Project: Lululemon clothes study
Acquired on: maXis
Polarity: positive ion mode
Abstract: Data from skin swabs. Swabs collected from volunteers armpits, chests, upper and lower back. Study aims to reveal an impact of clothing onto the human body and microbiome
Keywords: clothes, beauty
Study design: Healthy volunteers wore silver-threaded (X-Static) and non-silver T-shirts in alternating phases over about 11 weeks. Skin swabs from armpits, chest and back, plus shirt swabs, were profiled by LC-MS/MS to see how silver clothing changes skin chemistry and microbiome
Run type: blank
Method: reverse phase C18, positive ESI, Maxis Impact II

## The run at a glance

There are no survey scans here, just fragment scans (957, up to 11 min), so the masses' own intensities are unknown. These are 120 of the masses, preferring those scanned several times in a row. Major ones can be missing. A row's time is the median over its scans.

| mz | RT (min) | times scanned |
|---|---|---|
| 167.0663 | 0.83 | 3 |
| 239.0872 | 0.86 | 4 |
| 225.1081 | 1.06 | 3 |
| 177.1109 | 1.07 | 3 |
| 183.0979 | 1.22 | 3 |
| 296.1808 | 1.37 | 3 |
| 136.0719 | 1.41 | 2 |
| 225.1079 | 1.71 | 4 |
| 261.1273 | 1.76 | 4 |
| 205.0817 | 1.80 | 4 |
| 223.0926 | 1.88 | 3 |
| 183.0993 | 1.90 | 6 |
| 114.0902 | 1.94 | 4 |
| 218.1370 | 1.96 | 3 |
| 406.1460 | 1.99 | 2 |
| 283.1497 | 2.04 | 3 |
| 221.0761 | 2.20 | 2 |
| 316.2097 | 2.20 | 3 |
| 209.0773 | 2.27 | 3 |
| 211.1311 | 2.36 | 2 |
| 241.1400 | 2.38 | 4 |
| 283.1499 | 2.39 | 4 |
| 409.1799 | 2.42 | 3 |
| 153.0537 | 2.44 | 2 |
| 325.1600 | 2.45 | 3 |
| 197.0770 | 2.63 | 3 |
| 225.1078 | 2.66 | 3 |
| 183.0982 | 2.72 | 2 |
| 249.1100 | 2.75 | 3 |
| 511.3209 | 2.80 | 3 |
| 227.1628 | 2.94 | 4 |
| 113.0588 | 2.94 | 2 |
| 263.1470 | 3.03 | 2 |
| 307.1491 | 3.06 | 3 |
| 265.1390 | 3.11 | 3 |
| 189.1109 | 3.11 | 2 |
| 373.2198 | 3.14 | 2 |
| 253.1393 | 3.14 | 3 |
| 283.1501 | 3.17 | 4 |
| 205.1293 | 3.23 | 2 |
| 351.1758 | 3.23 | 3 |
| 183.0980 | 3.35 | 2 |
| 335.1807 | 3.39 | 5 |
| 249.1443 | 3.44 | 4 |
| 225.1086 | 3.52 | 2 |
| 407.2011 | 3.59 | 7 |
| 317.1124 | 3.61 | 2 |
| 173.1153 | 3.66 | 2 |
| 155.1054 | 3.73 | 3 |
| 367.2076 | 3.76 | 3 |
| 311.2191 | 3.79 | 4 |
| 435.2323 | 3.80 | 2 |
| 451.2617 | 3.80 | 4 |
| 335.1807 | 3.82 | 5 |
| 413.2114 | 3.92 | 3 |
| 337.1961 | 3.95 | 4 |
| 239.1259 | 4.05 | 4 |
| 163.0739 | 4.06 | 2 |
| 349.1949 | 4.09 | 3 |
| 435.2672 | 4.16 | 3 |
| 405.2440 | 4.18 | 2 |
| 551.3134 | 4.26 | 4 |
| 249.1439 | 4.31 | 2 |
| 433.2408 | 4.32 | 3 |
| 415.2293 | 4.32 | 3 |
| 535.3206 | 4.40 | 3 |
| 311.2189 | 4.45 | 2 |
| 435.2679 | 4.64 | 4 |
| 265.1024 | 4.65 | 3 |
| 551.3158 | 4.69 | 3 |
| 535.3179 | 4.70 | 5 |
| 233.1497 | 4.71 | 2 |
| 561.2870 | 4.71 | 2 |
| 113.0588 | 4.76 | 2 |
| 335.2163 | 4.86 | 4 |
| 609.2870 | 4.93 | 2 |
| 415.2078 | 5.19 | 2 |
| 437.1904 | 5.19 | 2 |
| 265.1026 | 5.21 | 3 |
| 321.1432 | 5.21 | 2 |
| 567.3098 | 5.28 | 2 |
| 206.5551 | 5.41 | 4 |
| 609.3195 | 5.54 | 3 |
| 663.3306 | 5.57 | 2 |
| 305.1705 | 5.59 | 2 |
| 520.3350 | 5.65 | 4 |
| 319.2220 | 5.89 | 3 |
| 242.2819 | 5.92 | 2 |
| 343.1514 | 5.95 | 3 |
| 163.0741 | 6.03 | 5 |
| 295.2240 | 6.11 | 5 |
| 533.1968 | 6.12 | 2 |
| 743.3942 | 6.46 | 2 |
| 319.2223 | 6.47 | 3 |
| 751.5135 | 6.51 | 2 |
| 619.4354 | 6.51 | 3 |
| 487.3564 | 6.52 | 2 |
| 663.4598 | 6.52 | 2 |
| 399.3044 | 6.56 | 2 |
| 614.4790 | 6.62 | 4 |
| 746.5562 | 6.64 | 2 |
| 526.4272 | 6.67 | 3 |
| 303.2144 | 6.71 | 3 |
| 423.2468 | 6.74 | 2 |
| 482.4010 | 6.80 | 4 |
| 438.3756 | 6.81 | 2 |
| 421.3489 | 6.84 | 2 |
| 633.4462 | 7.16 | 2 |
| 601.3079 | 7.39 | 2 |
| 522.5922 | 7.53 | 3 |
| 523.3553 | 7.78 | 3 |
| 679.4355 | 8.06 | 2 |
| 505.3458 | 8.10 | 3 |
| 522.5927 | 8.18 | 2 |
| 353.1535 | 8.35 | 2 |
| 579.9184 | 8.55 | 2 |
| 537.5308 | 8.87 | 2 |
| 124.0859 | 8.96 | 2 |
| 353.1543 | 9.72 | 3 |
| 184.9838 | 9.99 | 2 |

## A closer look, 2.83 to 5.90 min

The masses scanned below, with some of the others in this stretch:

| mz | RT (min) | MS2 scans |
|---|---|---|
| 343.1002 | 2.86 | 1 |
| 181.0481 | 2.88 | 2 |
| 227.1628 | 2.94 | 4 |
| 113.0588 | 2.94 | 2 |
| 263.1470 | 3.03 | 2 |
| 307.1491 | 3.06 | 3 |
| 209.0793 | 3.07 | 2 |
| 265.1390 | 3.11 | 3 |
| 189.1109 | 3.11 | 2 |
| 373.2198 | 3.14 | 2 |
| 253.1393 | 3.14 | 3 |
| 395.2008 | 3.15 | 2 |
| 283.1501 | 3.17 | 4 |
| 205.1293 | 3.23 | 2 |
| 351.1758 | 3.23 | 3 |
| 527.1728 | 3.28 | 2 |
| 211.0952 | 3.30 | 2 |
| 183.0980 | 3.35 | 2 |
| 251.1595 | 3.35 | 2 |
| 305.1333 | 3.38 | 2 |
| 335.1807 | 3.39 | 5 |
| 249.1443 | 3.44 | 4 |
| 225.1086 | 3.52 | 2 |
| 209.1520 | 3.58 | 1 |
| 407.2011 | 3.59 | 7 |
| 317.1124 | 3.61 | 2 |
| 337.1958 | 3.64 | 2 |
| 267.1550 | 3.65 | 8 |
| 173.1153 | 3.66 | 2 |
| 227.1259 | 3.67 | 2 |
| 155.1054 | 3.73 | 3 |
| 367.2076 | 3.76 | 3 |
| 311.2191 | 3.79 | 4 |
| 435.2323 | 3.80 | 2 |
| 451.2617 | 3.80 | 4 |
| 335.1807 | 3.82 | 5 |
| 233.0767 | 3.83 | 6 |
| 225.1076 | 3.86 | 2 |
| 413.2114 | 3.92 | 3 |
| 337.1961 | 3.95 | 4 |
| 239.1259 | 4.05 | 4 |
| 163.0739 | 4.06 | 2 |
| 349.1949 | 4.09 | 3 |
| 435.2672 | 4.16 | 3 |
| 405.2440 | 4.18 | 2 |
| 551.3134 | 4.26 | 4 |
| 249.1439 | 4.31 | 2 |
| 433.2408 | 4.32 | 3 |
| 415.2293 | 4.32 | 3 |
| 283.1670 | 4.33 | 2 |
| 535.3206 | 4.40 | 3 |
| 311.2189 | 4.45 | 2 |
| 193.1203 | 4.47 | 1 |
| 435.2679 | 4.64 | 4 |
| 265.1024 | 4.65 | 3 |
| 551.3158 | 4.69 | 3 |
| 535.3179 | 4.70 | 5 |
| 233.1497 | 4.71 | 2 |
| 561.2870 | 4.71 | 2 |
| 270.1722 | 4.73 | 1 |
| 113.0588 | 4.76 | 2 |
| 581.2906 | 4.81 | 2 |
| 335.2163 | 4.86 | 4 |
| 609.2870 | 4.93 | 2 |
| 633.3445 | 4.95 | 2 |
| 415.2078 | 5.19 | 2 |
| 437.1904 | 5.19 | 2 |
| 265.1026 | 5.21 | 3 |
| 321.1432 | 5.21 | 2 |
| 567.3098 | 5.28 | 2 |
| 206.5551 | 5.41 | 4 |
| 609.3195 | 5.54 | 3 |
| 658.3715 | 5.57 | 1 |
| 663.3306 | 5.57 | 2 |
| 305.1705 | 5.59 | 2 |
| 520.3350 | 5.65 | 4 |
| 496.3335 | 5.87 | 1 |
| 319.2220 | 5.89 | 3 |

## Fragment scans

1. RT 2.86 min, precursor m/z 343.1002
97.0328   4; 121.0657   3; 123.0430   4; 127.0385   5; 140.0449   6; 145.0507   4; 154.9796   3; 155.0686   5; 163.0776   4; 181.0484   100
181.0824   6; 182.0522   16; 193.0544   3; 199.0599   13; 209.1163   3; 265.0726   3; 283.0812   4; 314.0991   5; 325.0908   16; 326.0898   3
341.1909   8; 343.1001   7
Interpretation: Composition C15H19O9+; not identified further.
Assigned peaks:
123.0430: C7H7O2+
127.0385: C6H7O3+
145.0507: C6H9O4+ (C9H10O5 lost)
155.0686: C8H11O3+ (C7H8O6 lost)
181.0484: C9H9O4+ (C6H10O5 lost)
199.0599: C9H11O5+ (C6H8O4 lost)
283.0812: C13H15O7+ (C2H4O2 lost)
325.0908: C15H17O8+ (H2O lost)
343.1001: precursor

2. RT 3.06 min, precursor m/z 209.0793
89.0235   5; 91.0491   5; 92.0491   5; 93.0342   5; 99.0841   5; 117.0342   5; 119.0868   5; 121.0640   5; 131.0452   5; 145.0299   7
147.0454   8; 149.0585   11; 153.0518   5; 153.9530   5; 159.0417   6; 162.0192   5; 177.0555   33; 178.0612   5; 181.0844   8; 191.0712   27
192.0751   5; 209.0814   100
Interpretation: Composition C11H13O4+; not identified further.
Assigned peaks:
89.0235: C3H5O3+ (C8H8O lost)
93.0342: C6H5O+ (C5H8O3 lost)
117.0342: C8H5O+ (C3H8O3 lost)
119.0868: C9H11+ (C2H2O4 lost)
121.0640: C8H9O+ (C3H4O3 lost)
145.0299: C9H5O2+
147.0454: C9H7O2+ (C2H6O2 lost)
149.0585: C9H9O2+ (C2H4O2 lost)
177.0555: C10H9O3+ (CH4O lost)
181.0844: C10H13O3+ (CO lost)
191.0712: C11H11O3+ (H2O lost)
209.0814: precursor

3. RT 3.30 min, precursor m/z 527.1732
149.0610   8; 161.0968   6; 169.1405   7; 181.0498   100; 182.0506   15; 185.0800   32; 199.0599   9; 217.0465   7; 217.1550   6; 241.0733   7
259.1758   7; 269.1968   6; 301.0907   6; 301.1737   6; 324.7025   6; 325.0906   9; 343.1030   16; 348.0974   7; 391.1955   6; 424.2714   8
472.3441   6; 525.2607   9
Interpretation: Ion C24H31O13+, likely [M+H]+ of C24H30O13; structure open.
Assigned peaks:
149.0610: C9H9O2+
161.0968: C11H13O+
181.0498: C9H9O4+
185.0800: C9H13O4+
199.0599: C9H11O5+
241.0733: C11H13O6+
301.0907: C13H17O8+
325.0906: C15H17O8+
343.1030: C15H19O9+ (C9H12O4 lost)
Ranked candidates for C24H30O13 [M+H]+:
COc1cc(C(=O)OCC2OC(Oc3cc(OC)c(OC)c(OC)c3)C(O)C(O)C2O)cc(OC)c1O: 20%
COc1cc(OC)c(OC2OC(COC(=O)c3cc(OC)c(O)c(OC)c3)C(O)C(O)C2O)c(OC)c1 (in silico): 3%
something else: 77%

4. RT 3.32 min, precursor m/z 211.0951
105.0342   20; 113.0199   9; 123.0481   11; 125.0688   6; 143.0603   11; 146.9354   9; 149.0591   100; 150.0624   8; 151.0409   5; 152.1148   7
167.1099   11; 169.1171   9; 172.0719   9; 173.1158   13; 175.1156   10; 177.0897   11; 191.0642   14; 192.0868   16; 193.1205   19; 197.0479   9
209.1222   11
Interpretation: Composition C11H15O4+; not identified further. A better scan would help confirm this.

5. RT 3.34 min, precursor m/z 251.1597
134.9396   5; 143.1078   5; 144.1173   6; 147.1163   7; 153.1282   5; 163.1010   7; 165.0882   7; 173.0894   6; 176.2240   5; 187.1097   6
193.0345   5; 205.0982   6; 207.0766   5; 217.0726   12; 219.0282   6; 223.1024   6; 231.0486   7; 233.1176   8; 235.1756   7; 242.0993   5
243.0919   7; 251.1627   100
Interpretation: No formula scored well. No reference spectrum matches.

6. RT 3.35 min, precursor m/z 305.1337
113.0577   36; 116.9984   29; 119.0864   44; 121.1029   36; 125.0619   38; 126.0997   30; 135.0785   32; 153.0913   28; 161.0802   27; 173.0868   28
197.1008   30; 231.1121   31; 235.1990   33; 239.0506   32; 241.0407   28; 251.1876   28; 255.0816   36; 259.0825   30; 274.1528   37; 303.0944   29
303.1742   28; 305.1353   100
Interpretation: Ion formula probably C15H22NaO5+. Another ion of the same compound would help confirm this. Much of the strong signal is not assigned to this ion.

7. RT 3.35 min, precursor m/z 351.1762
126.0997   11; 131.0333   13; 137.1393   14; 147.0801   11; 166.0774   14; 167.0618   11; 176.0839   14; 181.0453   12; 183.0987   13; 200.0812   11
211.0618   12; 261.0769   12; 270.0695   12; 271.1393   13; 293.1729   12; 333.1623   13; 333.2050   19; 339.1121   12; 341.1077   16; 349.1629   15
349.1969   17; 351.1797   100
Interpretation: Ion formula probably C17H28NaO6+. The call may need more than this one scan.

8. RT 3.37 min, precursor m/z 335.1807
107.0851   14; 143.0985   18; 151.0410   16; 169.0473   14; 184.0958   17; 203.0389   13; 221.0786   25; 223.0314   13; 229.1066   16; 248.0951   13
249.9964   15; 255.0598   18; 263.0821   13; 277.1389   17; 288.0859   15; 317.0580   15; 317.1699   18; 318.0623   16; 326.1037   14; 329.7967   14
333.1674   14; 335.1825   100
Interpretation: Ion formula probably C17H28NaO5+. Another ion of the same compound would help confirm this. Much of the strong signal is not assigned to this ion.

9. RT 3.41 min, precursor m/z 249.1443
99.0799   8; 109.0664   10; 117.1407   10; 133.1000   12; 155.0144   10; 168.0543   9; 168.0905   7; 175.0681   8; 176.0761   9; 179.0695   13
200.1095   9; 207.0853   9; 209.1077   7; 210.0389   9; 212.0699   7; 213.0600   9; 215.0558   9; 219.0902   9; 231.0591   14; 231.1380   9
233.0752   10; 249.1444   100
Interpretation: Ion formula probably C13H22NaO3+. Another ion of the same compound would help confirm this.

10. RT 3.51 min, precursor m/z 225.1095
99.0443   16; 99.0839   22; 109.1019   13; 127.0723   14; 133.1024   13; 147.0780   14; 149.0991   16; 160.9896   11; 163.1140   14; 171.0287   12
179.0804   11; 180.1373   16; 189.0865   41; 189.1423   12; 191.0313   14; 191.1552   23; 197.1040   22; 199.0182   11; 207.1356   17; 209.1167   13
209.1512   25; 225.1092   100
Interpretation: Composition C10H18NaO4+; not identified further. Another ion of the same compound would help confirm this.

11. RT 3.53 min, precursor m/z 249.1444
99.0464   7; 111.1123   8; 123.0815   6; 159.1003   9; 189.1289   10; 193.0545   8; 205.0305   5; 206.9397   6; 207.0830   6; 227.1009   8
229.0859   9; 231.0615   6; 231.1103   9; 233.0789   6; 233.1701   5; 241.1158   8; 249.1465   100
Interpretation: Ion formula probably C13H22NaO3+. Another ion of the same compound would help confirm this.

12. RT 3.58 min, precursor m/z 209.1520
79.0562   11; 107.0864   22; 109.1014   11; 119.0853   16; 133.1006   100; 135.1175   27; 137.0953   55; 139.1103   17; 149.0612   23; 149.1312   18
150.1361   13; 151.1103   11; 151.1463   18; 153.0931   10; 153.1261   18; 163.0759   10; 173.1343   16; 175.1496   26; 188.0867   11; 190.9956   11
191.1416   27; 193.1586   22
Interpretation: Composition C13H21O2+; not identified further.
Assigned peaks:
79.0562: C6H7+ (C7H14O2 lost)
107.0864: C8H11+ (C5H10O2 lost)
109.1014: C8H13+ (C5H8O2 lost)
119.0853: C9H11+ (C4H10O2 lost)
133.1006: C10H13+ (C3H8O2 lost)
135.1175: C10H15+ (C3H6O2 lost)
137.0953: C9H13O+ (C4H8O lost)
139.1103: C9H15O+ (C4H6O lost)
149.1312: C11H17+ (C2H4O2 lost)
151.1103: C10H15O+ (C3H6O lost)
151.1463: C11H19+ (C2H2O2 lost)
153.1261: C10H17O+ (C3H4O lost)
173.1343: C13H17+ (2 H2O lost)
191.1416: C13H19O+ (H2O lost)

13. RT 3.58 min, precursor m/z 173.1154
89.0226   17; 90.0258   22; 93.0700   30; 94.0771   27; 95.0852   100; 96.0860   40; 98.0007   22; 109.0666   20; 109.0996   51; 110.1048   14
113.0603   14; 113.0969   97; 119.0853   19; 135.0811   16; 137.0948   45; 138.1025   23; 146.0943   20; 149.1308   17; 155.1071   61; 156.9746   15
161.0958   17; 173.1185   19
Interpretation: Ion formula probably C9H17O3+.
Assigned peaks:
89.0226: C3H5O3+ (C6H12 lost)
93.0700: C7H9+
95.0852: C7H11+ (C2H6O3 lost)
109.0666: C7H9O+
109.0996: C8H13+ (CH2O2 + H2O lost)
113.0603: C6H9O2+ (C3H8O lost)
113.0969: C7H13O+ (C2H4O2 lost)
119.0853: C9H11+ (3 H2O lost)
137.0948: C9H13O+ (2 H2O lost)
155.1071: C9H15O2+ (H2O lost)
173.1185: precursor

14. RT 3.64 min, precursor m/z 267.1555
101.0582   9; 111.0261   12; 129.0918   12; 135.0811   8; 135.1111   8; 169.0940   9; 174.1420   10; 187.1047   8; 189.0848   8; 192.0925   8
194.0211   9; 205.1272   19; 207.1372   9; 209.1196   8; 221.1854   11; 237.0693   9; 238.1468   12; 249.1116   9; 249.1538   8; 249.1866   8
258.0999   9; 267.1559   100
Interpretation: Ion formula probably C15H23O4+. A better scan would help confirm this.

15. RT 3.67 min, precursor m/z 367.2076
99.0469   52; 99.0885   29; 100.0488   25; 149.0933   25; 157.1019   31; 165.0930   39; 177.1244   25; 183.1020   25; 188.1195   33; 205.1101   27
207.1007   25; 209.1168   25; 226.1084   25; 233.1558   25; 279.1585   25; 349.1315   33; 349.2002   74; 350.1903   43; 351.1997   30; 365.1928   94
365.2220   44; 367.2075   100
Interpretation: Losses from the precursor: H2O to 349.2002. No formula scored well. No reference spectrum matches.

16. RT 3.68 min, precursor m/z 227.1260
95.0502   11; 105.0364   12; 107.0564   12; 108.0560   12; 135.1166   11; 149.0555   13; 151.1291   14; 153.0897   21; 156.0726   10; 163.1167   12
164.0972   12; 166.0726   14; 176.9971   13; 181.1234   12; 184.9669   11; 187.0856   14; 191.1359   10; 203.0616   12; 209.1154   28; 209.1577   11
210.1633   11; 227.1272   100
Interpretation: Ion formula probably C12H19O4+. A better scan would help confirm this.

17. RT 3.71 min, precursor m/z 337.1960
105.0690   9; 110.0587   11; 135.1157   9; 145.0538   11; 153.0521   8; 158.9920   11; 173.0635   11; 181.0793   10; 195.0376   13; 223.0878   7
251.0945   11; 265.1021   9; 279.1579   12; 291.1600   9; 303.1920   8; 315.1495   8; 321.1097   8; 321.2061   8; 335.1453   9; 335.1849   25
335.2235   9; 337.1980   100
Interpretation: Ion formula probably C17H30NaO5+. Another ion of the same compound would help confirm this.

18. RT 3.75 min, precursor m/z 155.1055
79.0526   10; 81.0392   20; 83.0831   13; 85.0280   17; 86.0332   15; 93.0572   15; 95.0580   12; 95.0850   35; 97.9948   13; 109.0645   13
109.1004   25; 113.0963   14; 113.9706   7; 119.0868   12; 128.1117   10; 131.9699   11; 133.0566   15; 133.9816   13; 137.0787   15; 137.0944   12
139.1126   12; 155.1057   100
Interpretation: Composition C9H15O2+; not identified further.

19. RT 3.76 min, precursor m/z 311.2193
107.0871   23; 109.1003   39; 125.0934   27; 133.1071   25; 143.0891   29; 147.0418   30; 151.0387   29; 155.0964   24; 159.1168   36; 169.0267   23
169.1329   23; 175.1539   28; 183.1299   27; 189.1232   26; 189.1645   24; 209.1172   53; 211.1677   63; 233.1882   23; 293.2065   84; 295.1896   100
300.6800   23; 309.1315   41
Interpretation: Ion formula probably C18H31O4+. A better scan would help confirm this.

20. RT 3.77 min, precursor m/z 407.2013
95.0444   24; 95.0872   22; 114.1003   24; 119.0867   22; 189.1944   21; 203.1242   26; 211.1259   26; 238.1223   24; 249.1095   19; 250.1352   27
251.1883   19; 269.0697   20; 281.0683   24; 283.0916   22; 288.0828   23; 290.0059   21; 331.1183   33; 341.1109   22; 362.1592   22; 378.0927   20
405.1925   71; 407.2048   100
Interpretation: Low-mass fragments fit 95.0872 C7H11+. No formula scored well. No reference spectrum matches.

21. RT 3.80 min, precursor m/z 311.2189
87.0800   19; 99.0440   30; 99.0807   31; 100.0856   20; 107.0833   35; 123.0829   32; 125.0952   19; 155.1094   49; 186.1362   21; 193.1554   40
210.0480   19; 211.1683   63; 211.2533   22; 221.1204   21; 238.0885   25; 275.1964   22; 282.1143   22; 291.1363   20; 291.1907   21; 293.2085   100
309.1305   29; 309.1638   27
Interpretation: Ion formula probably C18H31O4+. A better scan would help confirm this. Much of the strong signal is not assigned to this ion.

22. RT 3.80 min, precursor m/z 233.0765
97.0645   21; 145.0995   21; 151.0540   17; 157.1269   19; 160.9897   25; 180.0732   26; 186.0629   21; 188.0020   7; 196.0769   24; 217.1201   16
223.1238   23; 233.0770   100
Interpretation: Ion formula probably C11H14NaO4+. Another ion of the same compound would help confirm this.

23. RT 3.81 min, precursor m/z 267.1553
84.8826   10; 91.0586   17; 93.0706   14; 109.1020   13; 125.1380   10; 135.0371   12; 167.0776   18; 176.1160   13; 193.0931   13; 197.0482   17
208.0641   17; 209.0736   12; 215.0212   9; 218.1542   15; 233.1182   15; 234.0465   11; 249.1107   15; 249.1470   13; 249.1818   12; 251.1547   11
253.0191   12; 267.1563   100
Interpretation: Ion formula probably C15H23O4+. A better scan would help confirm this.

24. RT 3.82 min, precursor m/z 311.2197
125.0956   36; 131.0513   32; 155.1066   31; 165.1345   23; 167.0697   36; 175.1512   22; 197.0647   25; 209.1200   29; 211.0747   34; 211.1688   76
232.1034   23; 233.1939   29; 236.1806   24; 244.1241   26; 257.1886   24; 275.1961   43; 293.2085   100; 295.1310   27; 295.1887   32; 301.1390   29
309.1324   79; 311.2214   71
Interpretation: Ion formula probably C18H31O4+. A better scan would help confirm this. Much of the strong signal is not assigned to this ion.

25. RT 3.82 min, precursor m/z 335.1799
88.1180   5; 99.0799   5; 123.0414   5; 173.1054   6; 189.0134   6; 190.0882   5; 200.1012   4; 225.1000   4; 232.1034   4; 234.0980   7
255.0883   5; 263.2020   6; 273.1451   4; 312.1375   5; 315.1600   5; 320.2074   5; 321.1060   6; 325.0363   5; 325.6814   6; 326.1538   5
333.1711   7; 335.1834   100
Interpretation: Ion formula probably C17H28NaO5+. Another ion of the same compound would help confirm this.

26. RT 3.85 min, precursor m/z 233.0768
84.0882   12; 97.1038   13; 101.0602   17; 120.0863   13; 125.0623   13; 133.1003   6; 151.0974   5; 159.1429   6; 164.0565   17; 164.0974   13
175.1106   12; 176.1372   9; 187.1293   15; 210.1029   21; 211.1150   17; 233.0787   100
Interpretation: Ion formula probably C11H14NaO4+. Another ion of the same compound would help confirm this.

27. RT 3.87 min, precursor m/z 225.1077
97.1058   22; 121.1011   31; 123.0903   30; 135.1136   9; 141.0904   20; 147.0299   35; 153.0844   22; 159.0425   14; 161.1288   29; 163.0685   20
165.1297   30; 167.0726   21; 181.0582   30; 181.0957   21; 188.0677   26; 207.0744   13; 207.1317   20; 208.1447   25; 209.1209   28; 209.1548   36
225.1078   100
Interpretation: Composition C10H18NaO4+; not identified further. Another ion of the same compound would help confirm this. Much of the strong signal is not assigned to this ion.

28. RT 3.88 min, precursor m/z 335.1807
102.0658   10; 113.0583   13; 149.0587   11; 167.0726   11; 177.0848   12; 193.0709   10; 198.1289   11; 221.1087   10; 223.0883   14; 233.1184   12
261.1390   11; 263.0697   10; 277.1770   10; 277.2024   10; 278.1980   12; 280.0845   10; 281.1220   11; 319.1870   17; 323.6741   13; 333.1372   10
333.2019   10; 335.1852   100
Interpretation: Ion formula probably C17H28NaO5+. Another ion of the same compound would help confirm this.

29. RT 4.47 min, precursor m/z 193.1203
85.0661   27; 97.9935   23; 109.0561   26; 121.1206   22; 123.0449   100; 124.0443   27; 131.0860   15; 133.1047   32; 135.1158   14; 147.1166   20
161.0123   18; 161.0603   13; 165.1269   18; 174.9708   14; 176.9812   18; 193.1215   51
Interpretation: Ion formula probably C12H17O2+. A better scan would help confirm this.

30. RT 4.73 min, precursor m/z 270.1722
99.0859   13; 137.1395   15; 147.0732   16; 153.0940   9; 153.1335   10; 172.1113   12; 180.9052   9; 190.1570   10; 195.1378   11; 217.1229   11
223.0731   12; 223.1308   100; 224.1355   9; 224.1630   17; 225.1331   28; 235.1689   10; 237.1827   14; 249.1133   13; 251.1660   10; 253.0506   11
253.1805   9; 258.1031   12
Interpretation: Tentative formulas, best first: C14H24NO4+ 0.17. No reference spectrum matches.

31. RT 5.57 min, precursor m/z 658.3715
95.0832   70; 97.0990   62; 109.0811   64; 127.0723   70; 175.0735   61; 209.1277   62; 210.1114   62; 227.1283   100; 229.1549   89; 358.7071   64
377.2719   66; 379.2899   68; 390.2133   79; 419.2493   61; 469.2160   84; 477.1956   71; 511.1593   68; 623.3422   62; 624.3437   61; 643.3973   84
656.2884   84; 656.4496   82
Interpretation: Formula only (level 4): ion C33H57NO10P+; adduct uncertain.
Assigned peaks:
175.0735: C11H11O2+
209.1277: C9H22O3P+
210.1114: C11H16NO3+
227.1283: C12H19O4+
377.2719: C23H37O4+
469.2160: C20H38O10P+ (C13H19N lost)

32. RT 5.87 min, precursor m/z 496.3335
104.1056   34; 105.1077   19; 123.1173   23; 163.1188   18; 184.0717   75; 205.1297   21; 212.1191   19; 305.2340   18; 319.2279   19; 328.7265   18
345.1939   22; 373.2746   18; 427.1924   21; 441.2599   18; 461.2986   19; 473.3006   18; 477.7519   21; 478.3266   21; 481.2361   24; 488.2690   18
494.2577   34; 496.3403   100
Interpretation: Ion formula probably C24H51NO7P+. A better scan would help confirm this.

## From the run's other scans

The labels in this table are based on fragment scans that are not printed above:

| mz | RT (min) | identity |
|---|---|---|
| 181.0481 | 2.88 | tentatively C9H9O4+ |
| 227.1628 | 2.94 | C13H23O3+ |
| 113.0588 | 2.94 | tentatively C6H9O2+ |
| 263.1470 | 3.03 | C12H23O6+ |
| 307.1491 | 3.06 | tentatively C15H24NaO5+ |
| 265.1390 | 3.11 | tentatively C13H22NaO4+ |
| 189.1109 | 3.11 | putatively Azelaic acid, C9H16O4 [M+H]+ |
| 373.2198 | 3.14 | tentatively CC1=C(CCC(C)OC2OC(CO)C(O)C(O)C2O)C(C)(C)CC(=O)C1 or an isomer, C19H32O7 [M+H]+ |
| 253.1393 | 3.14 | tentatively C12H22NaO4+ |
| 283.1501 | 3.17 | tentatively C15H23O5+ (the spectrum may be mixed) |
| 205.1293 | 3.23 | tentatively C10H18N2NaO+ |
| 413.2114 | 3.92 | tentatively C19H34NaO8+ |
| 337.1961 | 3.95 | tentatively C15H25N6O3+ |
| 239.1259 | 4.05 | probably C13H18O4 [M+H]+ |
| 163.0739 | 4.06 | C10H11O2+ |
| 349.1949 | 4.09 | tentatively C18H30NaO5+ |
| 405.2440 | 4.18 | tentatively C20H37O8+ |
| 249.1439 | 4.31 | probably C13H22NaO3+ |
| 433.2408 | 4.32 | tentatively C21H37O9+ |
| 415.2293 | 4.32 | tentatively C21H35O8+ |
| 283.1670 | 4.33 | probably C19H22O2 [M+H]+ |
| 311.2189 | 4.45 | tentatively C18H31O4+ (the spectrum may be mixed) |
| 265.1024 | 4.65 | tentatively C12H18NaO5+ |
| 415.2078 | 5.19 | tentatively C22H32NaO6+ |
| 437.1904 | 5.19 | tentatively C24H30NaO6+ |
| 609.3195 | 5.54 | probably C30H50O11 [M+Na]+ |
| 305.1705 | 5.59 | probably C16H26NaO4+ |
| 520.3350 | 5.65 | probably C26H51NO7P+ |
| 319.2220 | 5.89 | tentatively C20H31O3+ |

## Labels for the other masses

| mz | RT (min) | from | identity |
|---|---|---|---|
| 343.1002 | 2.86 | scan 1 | C15H19O9+ |
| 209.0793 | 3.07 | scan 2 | C11H13O4+ |
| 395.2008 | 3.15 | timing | probably [M+Na]+ of the molecule that gives 373.2198 (C19H32O7) |
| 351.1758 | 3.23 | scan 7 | tentatively C17H28NaO6+ |
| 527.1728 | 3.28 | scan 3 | probably C24H30O13 [M+H]+ |
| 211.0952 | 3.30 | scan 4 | probably C11H15O4+ |
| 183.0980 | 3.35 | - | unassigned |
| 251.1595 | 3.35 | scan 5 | unassigned |
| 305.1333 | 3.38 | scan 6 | tentatively C15H22NaO5+ (the spectrum may be mixed) |
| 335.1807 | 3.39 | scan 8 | tentatively C17H28NaO5+ (the spectrum may be mixed) |
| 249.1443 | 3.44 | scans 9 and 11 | tentatively C13H22NaO3+ |
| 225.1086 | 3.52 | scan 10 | probably C10H18NaO4+ |
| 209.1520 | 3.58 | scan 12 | C13H21O2+ |
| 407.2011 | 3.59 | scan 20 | unassigned |
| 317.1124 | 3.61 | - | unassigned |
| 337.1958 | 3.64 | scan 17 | tentatively C17H30NaO5+ |
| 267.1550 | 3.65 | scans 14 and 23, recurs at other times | tentatively C15H23O4+ (perhaps background, or a peak's tail) |
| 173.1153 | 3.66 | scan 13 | tentatively C9H17O3+ |
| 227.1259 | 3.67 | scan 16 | tentatively C12H19O4+ |
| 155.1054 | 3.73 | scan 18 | probably C9H15O2+ |
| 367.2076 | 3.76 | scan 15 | unassigned |
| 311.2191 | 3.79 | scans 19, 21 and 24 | tentatively C18H31O4+ |
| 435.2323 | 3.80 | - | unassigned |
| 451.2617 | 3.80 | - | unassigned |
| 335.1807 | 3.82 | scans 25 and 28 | tentatively C17H28NaO5+ |
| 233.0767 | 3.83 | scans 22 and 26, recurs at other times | tentatively C11H14NaO4+ (perhaps background, or a peak's tail) |
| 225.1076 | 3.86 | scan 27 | probably C10H18NaO4+ (the spectrum may be mixed) |
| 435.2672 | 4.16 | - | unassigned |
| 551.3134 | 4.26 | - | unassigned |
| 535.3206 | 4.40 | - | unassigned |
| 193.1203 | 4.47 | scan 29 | tentatively C12H17O2+ |
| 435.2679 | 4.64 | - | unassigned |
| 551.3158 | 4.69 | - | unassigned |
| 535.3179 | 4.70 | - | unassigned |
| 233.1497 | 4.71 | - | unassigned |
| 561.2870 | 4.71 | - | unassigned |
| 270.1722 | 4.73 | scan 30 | unassigned |
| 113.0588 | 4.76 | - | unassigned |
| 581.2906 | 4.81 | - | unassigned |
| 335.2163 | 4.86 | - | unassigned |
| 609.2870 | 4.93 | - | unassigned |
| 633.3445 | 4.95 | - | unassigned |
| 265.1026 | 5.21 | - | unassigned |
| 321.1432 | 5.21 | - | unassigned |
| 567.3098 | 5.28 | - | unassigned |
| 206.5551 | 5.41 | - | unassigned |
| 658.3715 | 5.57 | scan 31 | C33H57NO10P+ |
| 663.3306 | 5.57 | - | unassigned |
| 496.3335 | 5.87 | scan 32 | tentatively C24H51NO7P+ |

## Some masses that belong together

- At 3.14 min, 2 masses probably come from one molecule, tentatively CC1=C(CCC(C)OC2OC(CO)C(O)C(O)C2O)C(C)(C)CC(=O)C1 or an isomer (C19H32O7): 373.2198 [M+H]+ and 395.2008 [M+Na]+.